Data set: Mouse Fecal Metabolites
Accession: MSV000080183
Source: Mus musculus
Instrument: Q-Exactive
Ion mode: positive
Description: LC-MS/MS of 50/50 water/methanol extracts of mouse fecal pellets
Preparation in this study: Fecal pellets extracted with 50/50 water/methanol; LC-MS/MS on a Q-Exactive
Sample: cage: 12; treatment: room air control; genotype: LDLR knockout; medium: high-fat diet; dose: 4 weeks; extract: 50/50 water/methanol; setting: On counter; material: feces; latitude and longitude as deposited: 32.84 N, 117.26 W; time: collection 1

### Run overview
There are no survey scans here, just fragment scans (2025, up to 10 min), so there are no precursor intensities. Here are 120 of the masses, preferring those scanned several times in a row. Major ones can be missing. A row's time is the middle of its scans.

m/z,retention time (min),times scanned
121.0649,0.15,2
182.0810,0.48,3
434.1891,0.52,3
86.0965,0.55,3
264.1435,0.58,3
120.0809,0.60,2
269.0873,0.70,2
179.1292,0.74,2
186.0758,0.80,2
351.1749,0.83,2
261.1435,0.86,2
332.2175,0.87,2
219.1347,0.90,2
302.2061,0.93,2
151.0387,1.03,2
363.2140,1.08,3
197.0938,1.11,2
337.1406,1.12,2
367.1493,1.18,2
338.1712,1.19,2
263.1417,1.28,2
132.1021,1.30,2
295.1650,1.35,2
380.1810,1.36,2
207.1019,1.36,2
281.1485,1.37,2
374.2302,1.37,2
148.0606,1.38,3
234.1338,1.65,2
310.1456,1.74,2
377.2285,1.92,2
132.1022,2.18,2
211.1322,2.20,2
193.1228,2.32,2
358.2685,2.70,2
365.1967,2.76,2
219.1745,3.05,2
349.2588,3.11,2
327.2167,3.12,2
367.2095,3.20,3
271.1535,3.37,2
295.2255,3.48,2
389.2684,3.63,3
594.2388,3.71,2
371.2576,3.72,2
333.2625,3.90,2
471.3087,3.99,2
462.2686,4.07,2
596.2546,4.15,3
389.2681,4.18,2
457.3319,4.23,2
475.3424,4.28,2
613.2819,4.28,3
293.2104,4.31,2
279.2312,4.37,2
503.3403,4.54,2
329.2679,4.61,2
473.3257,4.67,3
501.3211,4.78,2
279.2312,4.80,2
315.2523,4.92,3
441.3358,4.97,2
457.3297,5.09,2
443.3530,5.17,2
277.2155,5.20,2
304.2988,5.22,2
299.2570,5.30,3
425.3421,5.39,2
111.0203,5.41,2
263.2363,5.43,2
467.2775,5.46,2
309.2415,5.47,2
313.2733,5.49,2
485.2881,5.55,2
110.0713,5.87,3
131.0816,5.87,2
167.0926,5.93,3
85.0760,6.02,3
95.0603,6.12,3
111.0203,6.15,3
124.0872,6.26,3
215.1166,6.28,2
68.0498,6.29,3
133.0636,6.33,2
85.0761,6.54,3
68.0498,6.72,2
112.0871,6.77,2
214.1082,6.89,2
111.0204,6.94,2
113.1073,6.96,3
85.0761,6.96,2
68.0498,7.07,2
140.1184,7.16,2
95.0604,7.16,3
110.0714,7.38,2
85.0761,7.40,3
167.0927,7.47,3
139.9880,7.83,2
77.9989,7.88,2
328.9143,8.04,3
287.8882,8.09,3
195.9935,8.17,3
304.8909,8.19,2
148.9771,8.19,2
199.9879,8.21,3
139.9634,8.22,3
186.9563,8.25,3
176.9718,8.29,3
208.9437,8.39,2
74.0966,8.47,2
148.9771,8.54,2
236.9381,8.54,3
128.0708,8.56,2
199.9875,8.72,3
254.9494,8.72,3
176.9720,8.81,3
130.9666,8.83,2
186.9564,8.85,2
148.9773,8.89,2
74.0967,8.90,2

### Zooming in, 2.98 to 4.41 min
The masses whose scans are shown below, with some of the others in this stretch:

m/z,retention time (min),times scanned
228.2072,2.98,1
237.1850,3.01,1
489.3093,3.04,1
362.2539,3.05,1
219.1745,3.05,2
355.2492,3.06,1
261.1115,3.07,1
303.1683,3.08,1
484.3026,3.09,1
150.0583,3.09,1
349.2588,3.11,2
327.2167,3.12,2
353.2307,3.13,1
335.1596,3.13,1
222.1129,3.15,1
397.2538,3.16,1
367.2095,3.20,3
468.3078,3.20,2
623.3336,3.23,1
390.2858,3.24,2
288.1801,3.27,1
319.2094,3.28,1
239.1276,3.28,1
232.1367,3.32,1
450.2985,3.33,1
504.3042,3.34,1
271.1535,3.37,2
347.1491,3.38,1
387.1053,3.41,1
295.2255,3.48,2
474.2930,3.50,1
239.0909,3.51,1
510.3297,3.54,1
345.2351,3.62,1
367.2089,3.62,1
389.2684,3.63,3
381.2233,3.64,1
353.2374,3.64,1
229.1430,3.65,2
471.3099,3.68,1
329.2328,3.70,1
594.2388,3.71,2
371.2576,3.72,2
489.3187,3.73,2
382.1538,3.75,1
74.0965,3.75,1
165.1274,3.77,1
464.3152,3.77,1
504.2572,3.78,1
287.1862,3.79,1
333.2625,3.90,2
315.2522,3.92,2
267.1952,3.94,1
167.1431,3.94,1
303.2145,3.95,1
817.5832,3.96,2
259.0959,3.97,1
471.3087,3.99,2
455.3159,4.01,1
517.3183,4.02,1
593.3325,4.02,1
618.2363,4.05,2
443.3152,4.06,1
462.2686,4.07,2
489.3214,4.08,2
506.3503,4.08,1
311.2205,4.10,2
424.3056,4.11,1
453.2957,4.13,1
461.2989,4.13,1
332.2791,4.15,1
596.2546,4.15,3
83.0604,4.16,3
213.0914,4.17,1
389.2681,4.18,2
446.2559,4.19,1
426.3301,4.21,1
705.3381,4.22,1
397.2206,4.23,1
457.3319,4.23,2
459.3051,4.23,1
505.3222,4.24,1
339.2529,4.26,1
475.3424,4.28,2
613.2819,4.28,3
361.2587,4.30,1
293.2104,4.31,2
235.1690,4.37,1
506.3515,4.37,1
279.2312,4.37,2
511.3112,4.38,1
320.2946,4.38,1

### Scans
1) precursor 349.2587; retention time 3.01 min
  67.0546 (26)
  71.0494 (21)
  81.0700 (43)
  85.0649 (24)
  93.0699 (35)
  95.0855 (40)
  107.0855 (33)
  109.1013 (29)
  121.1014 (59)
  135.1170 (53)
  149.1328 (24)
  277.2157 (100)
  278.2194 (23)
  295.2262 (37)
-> Neutral losses: 3 H2O to 295.2262. By mass alone: 135.1170 C10H15+, 121.1014 C9H13+, 95.0855 C7H11+, 93.0699 C7H9+, 81.0700 C6H9+.

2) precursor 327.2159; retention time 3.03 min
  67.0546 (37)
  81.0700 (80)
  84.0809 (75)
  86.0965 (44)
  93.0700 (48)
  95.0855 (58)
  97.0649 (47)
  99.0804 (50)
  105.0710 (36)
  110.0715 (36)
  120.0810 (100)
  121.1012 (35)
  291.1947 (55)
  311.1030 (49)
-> Neutral losses: 2 H2O to 291.1947. By mass alone: 120.0810 C8H10N+, 95.0855 C7H11+, 93.0700 C7H9+, 84.0809 C5H10N+, 81.0700 C6H9+.

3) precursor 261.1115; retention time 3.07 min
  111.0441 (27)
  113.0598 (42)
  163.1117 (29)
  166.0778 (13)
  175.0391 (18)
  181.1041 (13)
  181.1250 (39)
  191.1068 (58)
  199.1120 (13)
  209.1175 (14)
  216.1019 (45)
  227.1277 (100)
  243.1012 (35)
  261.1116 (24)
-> Neutral losses: H2O to 243.1012. Assigned product ions: 243.1012 C15H15O3+, 191.1068 C12H15O2+, 163.1117 C11H15O+, 113.0598 C6H9O2+. C15H17O4+; most likely C15H16O4 as [M+H]+. No structure assigned. Estimated probability 0.88.

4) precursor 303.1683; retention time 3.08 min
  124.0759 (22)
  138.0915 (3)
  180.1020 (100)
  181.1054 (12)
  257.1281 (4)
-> Ion formula probably C17H23N2O3+. Estimated probability 0.53.

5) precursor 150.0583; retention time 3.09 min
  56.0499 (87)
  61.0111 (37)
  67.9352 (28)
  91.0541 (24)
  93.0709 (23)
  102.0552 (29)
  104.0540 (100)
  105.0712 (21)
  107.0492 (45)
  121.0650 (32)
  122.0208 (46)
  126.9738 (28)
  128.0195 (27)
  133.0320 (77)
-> Neutral losses: NH3 to 133.0320, CH2O2 to 104.0540, CH4S to 102.0552. Tentatively Methionine, CSCCC(N)C(=O)O (C5H11NO2S, [M+H]+).

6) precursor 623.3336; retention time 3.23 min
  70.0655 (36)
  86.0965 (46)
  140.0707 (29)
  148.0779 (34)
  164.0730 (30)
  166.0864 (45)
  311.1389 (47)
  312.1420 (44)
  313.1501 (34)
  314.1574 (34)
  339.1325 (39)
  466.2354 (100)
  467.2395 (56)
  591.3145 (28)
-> By mass alone: 86.0965 C5H12N+, 70.0655 C4H8N+.

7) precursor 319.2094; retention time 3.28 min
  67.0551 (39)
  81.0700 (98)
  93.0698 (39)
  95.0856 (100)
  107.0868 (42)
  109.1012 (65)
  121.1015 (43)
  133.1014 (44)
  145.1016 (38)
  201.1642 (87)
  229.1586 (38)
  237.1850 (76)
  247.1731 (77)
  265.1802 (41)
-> By mass alone: 133.1014 C10H13+, 121.1015 C9H13+, 109.1012 C8H13+, 95.0856 C7H11+, 81.0700 C6H9+.

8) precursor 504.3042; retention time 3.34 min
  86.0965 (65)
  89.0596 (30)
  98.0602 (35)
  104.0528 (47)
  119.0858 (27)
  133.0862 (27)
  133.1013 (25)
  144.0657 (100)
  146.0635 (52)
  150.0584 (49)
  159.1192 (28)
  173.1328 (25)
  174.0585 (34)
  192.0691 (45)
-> By mass alone: 144.0657 C6H10NO3+, 133.1013 C10H13+, 119.0858 C9H11+, 89.0596 C4H9O2+, 86.0965 C5H12N+.

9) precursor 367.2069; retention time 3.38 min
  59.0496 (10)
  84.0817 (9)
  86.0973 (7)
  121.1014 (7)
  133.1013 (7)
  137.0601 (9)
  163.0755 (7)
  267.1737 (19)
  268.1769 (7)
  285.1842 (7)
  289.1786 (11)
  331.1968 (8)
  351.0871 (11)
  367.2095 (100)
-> By mass alone: 133.1013 C10H13+, 121.1014 C9H13+, 86.0973 C5H12N+, 84.0817 C5H10N+, 59.0496 C3H7O+.

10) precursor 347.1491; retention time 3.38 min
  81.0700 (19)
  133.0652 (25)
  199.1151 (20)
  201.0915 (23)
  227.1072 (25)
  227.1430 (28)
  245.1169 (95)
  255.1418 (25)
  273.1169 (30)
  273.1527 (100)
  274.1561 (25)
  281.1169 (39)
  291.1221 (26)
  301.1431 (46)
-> Neutral losses: CH2O2 to 301.1431, C6H10O4 to 201.0915. By mass alone: 81.0700 C6H9+. Candidate ion formulas, none certain: C20H19N4O2+, score 0.17.

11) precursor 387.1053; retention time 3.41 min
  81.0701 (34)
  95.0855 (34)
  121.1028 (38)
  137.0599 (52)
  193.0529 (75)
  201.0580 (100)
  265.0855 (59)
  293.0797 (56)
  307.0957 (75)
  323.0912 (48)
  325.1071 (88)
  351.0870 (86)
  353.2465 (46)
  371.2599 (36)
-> Neutral losses: CH2O2 + H2O to 323.0912. By mass alone: 95.0855 C7H11+, 81.0701 C6H9+.

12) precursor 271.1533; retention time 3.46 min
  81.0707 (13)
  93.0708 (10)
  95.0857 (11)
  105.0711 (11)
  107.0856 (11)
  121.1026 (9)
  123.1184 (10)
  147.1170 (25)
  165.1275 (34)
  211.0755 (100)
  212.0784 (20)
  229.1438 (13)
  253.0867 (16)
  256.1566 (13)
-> Neutral losses: C2H2O to 229.1438. Fragment formulas: 229.1438 C12H21O4+, 165.1275 C11H17O+, 147.1170 C11H15+, 81.0707 C6H9+. C14H23O5+; most likely C14H22O5 as [M+H]+. No structure assigned.

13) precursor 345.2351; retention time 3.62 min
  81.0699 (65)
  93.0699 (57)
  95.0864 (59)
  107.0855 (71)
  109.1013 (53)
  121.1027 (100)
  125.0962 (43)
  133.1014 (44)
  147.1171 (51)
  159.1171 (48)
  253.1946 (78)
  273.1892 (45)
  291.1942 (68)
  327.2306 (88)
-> By mass alone: 109.1013 C8H13+, 107.0855 C8H11+, 95.0864 C7H11+, 93.0699 C7H9+, 81.0699 C6H9+.

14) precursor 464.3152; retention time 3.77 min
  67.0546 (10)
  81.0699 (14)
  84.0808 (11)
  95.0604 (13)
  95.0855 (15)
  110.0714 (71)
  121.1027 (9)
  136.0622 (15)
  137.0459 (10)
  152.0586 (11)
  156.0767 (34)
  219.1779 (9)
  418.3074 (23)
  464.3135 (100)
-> By mass alone: 95.0855 C7H11+, 95.0604 C5H7N2+, 84.0808 C5H10N+, 81.0699 C6H9+, 67.0546 C5H7+.

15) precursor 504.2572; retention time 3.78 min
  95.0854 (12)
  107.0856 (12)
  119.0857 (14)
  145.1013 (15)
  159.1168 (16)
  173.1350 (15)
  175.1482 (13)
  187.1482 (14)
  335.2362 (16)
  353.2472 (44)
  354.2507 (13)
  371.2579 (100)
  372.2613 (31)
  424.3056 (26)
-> Peaks explained: 424.3056 C24H42NO5+, 159.1168 C12H15+. Ion formula C24H42NO8S+; adduct and structure open.

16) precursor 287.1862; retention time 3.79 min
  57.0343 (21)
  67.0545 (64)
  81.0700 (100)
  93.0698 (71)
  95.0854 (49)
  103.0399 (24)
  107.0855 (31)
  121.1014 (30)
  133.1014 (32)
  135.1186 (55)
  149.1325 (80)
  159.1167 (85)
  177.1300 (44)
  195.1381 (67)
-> By mass alone: 149.1325 C11H17+, 95.0854 C7H11+, 93.0698 C7H9+, 81.0700 C6H9+, 67.0545 C5H7+. Candidate ion formulas, none certain: C16H23N4O+, score 0.16.

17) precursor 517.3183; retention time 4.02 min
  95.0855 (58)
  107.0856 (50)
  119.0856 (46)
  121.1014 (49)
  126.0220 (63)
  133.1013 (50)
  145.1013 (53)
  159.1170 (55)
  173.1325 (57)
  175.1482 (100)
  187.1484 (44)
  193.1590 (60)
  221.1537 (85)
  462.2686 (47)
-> Ion formula probably C30H45O7+. This scan alone may not settle the call. Estimated probability 0.83.

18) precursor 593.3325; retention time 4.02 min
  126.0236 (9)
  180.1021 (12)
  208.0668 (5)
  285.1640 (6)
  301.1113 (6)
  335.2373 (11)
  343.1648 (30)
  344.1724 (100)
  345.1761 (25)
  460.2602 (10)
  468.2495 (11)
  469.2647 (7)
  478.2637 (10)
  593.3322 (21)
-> Tentatively Urobilinogen, CCC1=C(C)C(Cc2[nH]c(Cc3[nH]c(CC4NC(=O)C(C)=C4CC)c(C)c3CCC(=O)O)c(CCC(=O)O)c2C)NC1=O (C33H44N4O6, [M+H]+). Estimated probability 0.52. Class: Tetrapyrroles and derivatives.
Candidates for C33H44N4O6 [M+H]+, with the chance of each:
  Urobilinogen, CCC1=C(C)C(Cc2[nH]c(Cc3[nH]c(CC4NC(=O)C(C)=C4CC)c(C)c3CCC(=O)O)c(CCC(=O)O)c2C)NC1=O 0.52
  CCC=C(C)C(CC1=NC(=Cc2[nH]c(CC3NC(=O)C(C)=C3CC)c(C)c2CCC(=O)O)C(CCC(=O)O)=C1C)NC=O 0.08
  CCC1=C(C)C(Cc2[nH]c(Cc3[nH]c(CC4NC(=O)C(CC)=C4C)c(C)c3CCC(=O)O)c(CCC(=O)O)c2C)NC1=O 0.04
  not listed 0.36

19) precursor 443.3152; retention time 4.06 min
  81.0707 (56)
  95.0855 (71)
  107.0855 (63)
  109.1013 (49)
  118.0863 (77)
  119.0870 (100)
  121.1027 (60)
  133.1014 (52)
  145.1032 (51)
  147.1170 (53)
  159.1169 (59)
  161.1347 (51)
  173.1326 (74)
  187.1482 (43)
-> Peaks explained: 173.1326 C13H17+, 107.0855 C8H11+, 95.0855 C7H11+. Ion formula C28H43O4+; adduct and structure open. Estimated probability 1.00.

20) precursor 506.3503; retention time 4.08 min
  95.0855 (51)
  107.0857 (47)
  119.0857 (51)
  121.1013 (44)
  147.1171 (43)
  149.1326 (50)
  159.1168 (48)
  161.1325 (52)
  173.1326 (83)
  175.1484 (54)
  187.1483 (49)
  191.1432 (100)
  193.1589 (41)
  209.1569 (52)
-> Ion formula probably C29H48NO6+. This scan alone may not settle the call. Estimated probability 0.77.

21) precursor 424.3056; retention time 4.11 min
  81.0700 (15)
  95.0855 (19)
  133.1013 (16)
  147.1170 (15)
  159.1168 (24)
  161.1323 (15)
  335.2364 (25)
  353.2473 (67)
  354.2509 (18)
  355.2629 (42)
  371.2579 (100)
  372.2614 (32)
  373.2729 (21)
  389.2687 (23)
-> Neutral losses: H2O + NH3 to 389.2687. Assigned ions: 371.2579 C24H35O3+, 353.2473 C24H33O2+, 335.2364 C24H31O+. [M+NH4]+ of C24H38O5; probably 3-Dehydrocholic acid, CC(CCC(=O)O)C1CCC2C3C(O)CC4CC(=O)CCC4(C)C3CC(O)C12C or a near isomer. Estimated probability 0.83. Class: Steroids and steroid derivatives.
Candidates for C24H38O5 [M+NH4]+, with the chance of each:
  3-Dehydrocholic acid, CC(CCC(=O)O)C1CCC2C3C(O)CC4CC(=O)CCC4(C)C3CC(O)C12C 0.37
  not listed 0.63

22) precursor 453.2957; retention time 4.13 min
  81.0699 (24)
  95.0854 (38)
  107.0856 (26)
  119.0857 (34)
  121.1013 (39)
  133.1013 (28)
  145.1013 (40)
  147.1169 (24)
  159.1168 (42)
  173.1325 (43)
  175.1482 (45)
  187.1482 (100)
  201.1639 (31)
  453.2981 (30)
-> Ion formula probably C29H41O4+. This ion alone may not settle the call. Estimated probability 0.51.

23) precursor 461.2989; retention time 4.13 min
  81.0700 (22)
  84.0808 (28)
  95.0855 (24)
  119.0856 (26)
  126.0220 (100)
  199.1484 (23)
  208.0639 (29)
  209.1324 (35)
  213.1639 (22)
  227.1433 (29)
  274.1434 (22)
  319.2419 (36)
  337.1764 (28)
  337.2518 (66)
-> By mass alone: 119.0856 C9H11+, 95.0855 C7H11+, 84.0808 C5H10N+, 81.0700 C6H9+. Candidate ion formulas, none certain: C26H41N2O5+, score 0.13.

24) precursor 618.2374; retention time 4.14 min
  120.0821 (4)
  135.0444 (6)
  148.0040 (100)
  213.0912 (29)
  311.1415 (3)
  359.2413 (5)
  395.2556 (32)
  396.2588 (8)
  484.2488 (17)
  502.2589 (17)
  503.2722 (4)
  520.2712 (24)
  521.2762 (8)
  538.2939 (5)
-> [M+Na]+ of C26H45NO10S2; a weak lead is 3-Sulfocholyltaurine, CC(CCC(=O)NCCS(=O)(=O)O)C1CCC2C3C(O)CC4CC(OS(=O)(=O)O)CCC4(C)C3CC(O)C12C or something close to it. Estimated probability 0.51. Class: Steroids and steroid derivatives.
Candidates for C26H45NO10S2 [M+Na]+, with the chance of each:
  3-Sulfocholyltaurine, CC(CCC(=O)NCCS(=O)(=O)O)C1CCC2C3C(O)CC4CC(OS(=O)(=O)O)CCC4(C)C3CC(O)C12C 0.14
  CC(CCC(=O)NCCS(=O)(=O)O)C1CCC2C3C(OS(=O)(=O)O)CC4CC(O)CCC4(C)C3CC(O)C12C 0.09
  CC(CCC(=O)NCCS(=O)(=O)O)C1CCC2C3C(OS(=O)(=O)O)C(O)C4CC(O)CCC4(C)C3CCC12C 0.07
  not listed 0.70

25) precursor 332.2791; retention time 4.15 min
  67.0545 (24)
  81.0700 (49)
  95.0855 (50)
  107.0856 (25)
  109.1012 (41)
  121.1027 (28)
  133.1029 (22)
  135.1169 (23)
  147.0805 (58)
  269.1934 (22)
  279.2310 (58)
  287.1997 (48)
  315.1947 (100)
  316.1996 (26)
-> Fragments: 279.2310 C18H31O2+, 147.0805 C10H11O+, 95.0855 C7H11+, 81.0700 C6H9+. Ion formula probably C18H38NO4+. Estimated probability 0.56.

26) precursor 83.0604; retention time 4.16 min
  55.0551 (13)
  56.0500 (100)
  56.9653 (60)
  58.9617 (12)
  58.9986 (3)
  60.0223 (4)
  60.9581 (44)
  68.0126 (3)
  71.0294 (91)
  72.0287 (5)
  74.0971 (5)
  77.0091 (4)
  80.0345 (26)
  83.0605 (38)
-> Neutral losses: HCN to 56.0500. Ion formula C4H7N2+; adduct and structure open. This scan alone may not settle the call. Much of the strong signal is not assigned to this ion.

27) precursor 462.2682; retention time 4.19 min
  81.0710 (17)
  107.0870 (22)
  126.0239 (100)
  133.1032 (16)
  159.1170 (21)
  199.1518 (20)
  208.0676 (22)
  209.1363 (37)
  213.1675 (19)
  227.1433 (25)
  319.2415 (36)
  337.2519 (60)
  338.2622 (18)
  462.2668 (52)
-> Ion formula probably C26H40NO4S+. Estimated probability 0.64.

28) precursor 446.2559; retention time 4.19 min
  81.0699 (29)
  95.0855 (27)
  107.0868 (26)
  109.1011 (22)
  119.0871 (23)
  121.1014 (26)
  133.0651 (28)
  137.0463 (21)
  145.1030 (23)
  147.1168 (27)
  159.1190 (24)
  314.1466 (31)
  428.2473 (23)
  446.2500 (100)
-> Neutral losses: H2O to 428.2473. By mass alone: 147.1168 C11H15+, 121.1014 C9H13+, 107.0868 C8H11+, 95.0855 C7H11+, 81.0699 C6H9+.

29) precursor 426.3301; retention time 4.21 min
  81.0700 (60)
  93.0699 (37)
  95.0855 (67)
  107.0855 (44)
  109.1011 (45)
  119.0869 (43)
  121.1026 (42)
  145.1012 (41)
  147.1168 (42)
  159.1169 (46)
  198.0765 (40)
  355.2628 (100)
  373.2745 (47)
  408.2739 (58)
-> By mass alone: 159.1169 C12H15+, 109.1011 C8H13+, 107.0855 C8H11+, 95.0855 C7H11+, 81.0700 C6H9+.

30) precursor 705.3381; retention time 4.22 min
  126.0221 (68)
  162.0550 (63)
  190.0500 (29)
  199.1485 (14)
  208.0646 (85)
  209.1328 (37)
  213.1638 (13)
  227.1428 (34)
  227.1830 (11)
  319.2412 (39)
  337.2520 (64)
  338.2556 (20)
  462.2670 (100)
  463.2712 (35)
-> No annotation.

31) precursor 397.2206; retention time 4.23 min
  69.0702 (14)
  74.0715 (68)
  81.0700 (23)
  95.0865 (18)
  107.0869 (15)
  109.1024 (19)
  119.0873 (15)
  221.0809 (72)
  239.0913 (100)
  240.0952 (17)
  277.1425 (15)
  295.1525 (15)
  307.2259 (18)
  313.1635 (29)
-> Assigned ions: 239.0913 C12H15O5+, 221.0809 C12H13O4+. C21H33O7+; most likely C21H32O7 as [M+H]+. No structure assigned. Estimated probability 0.84.

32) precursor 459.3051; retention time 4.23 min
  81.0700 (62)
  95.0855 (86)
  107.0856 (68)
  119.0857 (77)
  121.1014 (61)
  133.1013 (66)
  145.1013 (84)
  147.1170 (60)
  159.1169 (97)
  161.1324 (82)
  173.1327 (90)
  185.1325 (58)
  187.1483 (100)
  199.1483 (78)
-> C26H44NaO5+; most likely C26H44O5 as [M+Na]+. No structure assigned. This ion alone may not settle the call. Estimated probability 0.76.

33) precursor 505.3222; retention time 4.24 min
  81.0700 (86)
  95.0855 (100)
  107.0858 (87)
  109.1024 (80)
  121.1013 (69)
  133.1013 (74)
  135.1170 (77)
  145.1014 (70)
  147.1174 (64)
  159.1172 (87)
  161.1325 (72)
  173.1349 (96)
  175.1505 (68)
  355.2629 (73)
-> By mass alone: 159.1172 C12H15+, 109.1024 C8H13+, 107.0858 C8H11+, 95.0855 C7H11+, 81.0700 C6H9+.

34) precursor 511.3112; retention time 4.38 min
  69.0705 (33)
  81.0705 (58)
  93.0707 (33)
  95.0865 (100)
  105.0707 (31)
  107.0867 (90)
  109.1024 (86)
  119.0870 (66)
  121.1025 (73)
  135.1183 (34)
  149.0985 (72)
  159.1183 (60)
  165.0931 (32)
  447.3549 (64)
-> By mass alone: 121.1025 C9H13+, 109.1024 C8H13+, 107.0867 C8H11+, 95.0865 C7H11+, 81.0705 C6H9+.

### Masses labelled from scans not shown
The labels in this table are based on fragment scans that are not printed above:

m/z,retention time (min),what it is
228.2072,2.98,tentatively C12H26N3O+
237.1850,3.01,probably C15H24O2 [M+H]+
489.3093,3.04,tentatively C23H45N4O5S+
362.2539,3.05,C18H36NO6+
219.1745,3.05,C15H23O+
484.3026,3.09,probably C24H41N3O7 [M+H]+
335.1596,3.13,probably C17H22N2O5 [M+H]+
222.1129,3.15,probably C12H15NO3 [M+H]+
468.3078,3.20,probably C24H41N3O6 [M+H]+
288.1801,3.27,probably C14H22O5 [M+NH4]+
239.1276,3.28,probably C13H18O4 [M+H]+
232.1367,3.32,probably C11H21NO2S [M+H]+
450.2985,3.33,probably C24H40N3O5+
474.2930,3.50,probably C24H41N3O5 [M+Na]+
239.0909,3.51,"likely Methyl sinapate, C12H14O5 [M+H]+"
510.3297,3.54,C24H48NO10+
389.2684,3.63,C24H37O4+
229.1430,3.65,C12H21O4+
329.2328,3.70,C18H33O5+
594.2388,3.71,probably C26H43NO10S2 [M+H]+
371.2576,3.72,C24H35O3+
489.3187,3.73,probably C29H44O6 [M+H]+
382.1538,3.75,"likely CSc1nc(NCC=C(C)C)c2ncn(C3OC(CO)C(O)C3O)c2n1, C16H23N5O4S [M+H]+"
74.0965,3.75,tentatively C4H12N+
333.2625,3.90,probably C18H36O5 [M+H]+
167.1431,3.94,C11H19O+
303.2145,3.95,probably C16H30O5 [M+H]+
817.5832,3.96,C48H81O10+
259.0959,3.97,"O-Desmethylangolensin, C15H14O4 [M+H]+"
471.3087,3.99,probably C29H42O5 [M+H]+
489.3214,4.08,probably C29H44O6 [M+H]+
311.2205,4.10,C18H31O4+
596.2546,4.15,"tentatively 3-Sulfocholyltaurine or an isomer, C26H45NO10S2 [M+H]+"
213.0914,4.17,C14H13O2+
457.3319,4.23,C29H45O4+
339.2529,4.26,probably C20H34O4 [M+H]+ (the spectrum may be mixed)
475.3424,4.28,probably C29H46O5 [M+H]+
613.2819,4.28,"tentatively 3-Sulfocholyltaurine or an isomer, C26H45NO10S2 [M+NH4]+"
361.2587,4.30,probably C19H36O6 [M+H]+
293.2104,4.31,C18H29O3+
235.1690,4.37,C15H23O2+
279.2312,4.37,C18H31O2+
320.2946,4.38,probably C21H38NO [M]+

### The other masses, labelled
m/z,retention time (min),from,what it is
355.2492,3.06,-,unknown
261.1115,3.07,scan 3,probably C15H16O4 [M+H]+
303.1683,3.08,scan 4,tentatively C17H23N2O3+
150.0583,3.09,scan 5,"tentatively Methionine, C5H11NO2S [M+H]+"
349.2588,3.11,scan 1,unknown
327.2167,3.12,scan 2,unknown
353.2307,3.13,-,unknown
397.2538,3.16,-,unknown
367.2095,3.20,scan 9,unknown
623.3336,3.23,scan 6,unknown
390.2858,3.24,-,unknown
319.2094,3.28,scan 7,unknown
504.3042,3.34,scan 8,unknown
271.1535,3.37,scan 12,probably C14H22O5 [M+H]+
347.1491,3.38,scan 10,unknown
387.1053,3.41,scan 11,unknown
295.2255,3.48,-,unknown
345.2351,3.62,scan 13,unknown
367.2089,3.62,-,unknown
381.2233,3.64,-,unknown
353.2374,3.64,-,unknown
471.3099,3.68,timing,probably [M+H-H2O]+ of the molecule that gives 489.3187 (C29H44O6)
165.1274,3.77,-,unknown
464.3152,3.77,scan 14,unknown
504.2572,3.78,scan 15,probably C24H42NO8S+
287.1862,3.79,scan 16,unknown
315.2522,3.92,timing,probably [M+H-H2O]+ of the molecule that gives 333.2625 (C18H36O5)
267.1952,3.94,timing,probably [M+H-2H2O]+ of the molecule that gives 303.2145 (C16H30O5)
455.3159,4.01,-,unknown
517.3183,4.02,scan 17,tentatively C30H45O7+
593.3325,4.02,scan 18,"tentatively Urobilinogen, C33H44N4O6 [M+H]+"
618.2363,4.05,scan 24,"tentatively 3-Sulfocholyltaurine or an isomer, C26H45NO10S2 [M+Na]+"
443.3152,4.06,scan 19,C28H43O4+
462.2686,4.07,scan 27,tentatively C26H40NO4S+
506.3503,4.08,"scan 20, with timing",probably [M+NH4]+ of the molecule that gives 489.3214 (C29H44O6)
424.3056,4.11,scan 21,"likely 3-Dehydrocholic acid or an isomer, C24H38O5 [M+NH4]+"
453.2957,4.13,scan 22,tentatively C29H41O4+
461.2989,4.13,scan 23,unknown
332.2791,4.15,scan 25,tentatively C18H38NO4+
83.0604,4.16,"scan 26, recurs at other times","probably C4H7N2+ (the spectrum may be mixed) (perhaps background, or a peak's tail)"
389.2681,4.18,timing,probably [M+H-H2O]+ of the molecule that gives 424.3056 (likely 3-Dehydrocholic acid or an isomer)
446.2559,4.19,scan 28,unknown
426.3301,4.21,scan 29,unknown
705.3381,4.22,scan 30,unknown
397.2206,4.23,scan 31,probably C21H32O7 [M+H]+
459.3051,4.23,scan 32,probably C26H44O5 [M+Na]+
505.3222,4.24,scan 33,unknown
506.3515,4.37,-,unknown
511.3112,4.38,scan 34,unknown

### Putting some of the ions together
- At 3.73 min, 2 masses probably come from one molecule, C29H44O6: 489.3187 [M+H]+ and 471.3099 [M+H-H2O]+.
- At 3.90 min, 2 masses probably come from one molecule, C18H36O5: 333.2625 [M+H]+ and 315.2522 [M+H-H2O]+.
- At 3.95 min, 2 masses probably come from one molecule, C16H30O5: 303.2145 [M+H]+ and 267.1952 [M+H-2H2O]+.
- At 4.08 min, 2 masses probably come from one molecule, C29H44O6: 489.3214 [M+H]+ and 506.3503 [M+NH4]+.
- At 4.11 min, 2 masses probably come from one molecule, likely 3-Dehydrocholic acid or an isomer (C24H38O5): 424.3056 [M+NH4]+ and 389.2681 [M+H-H2O]+.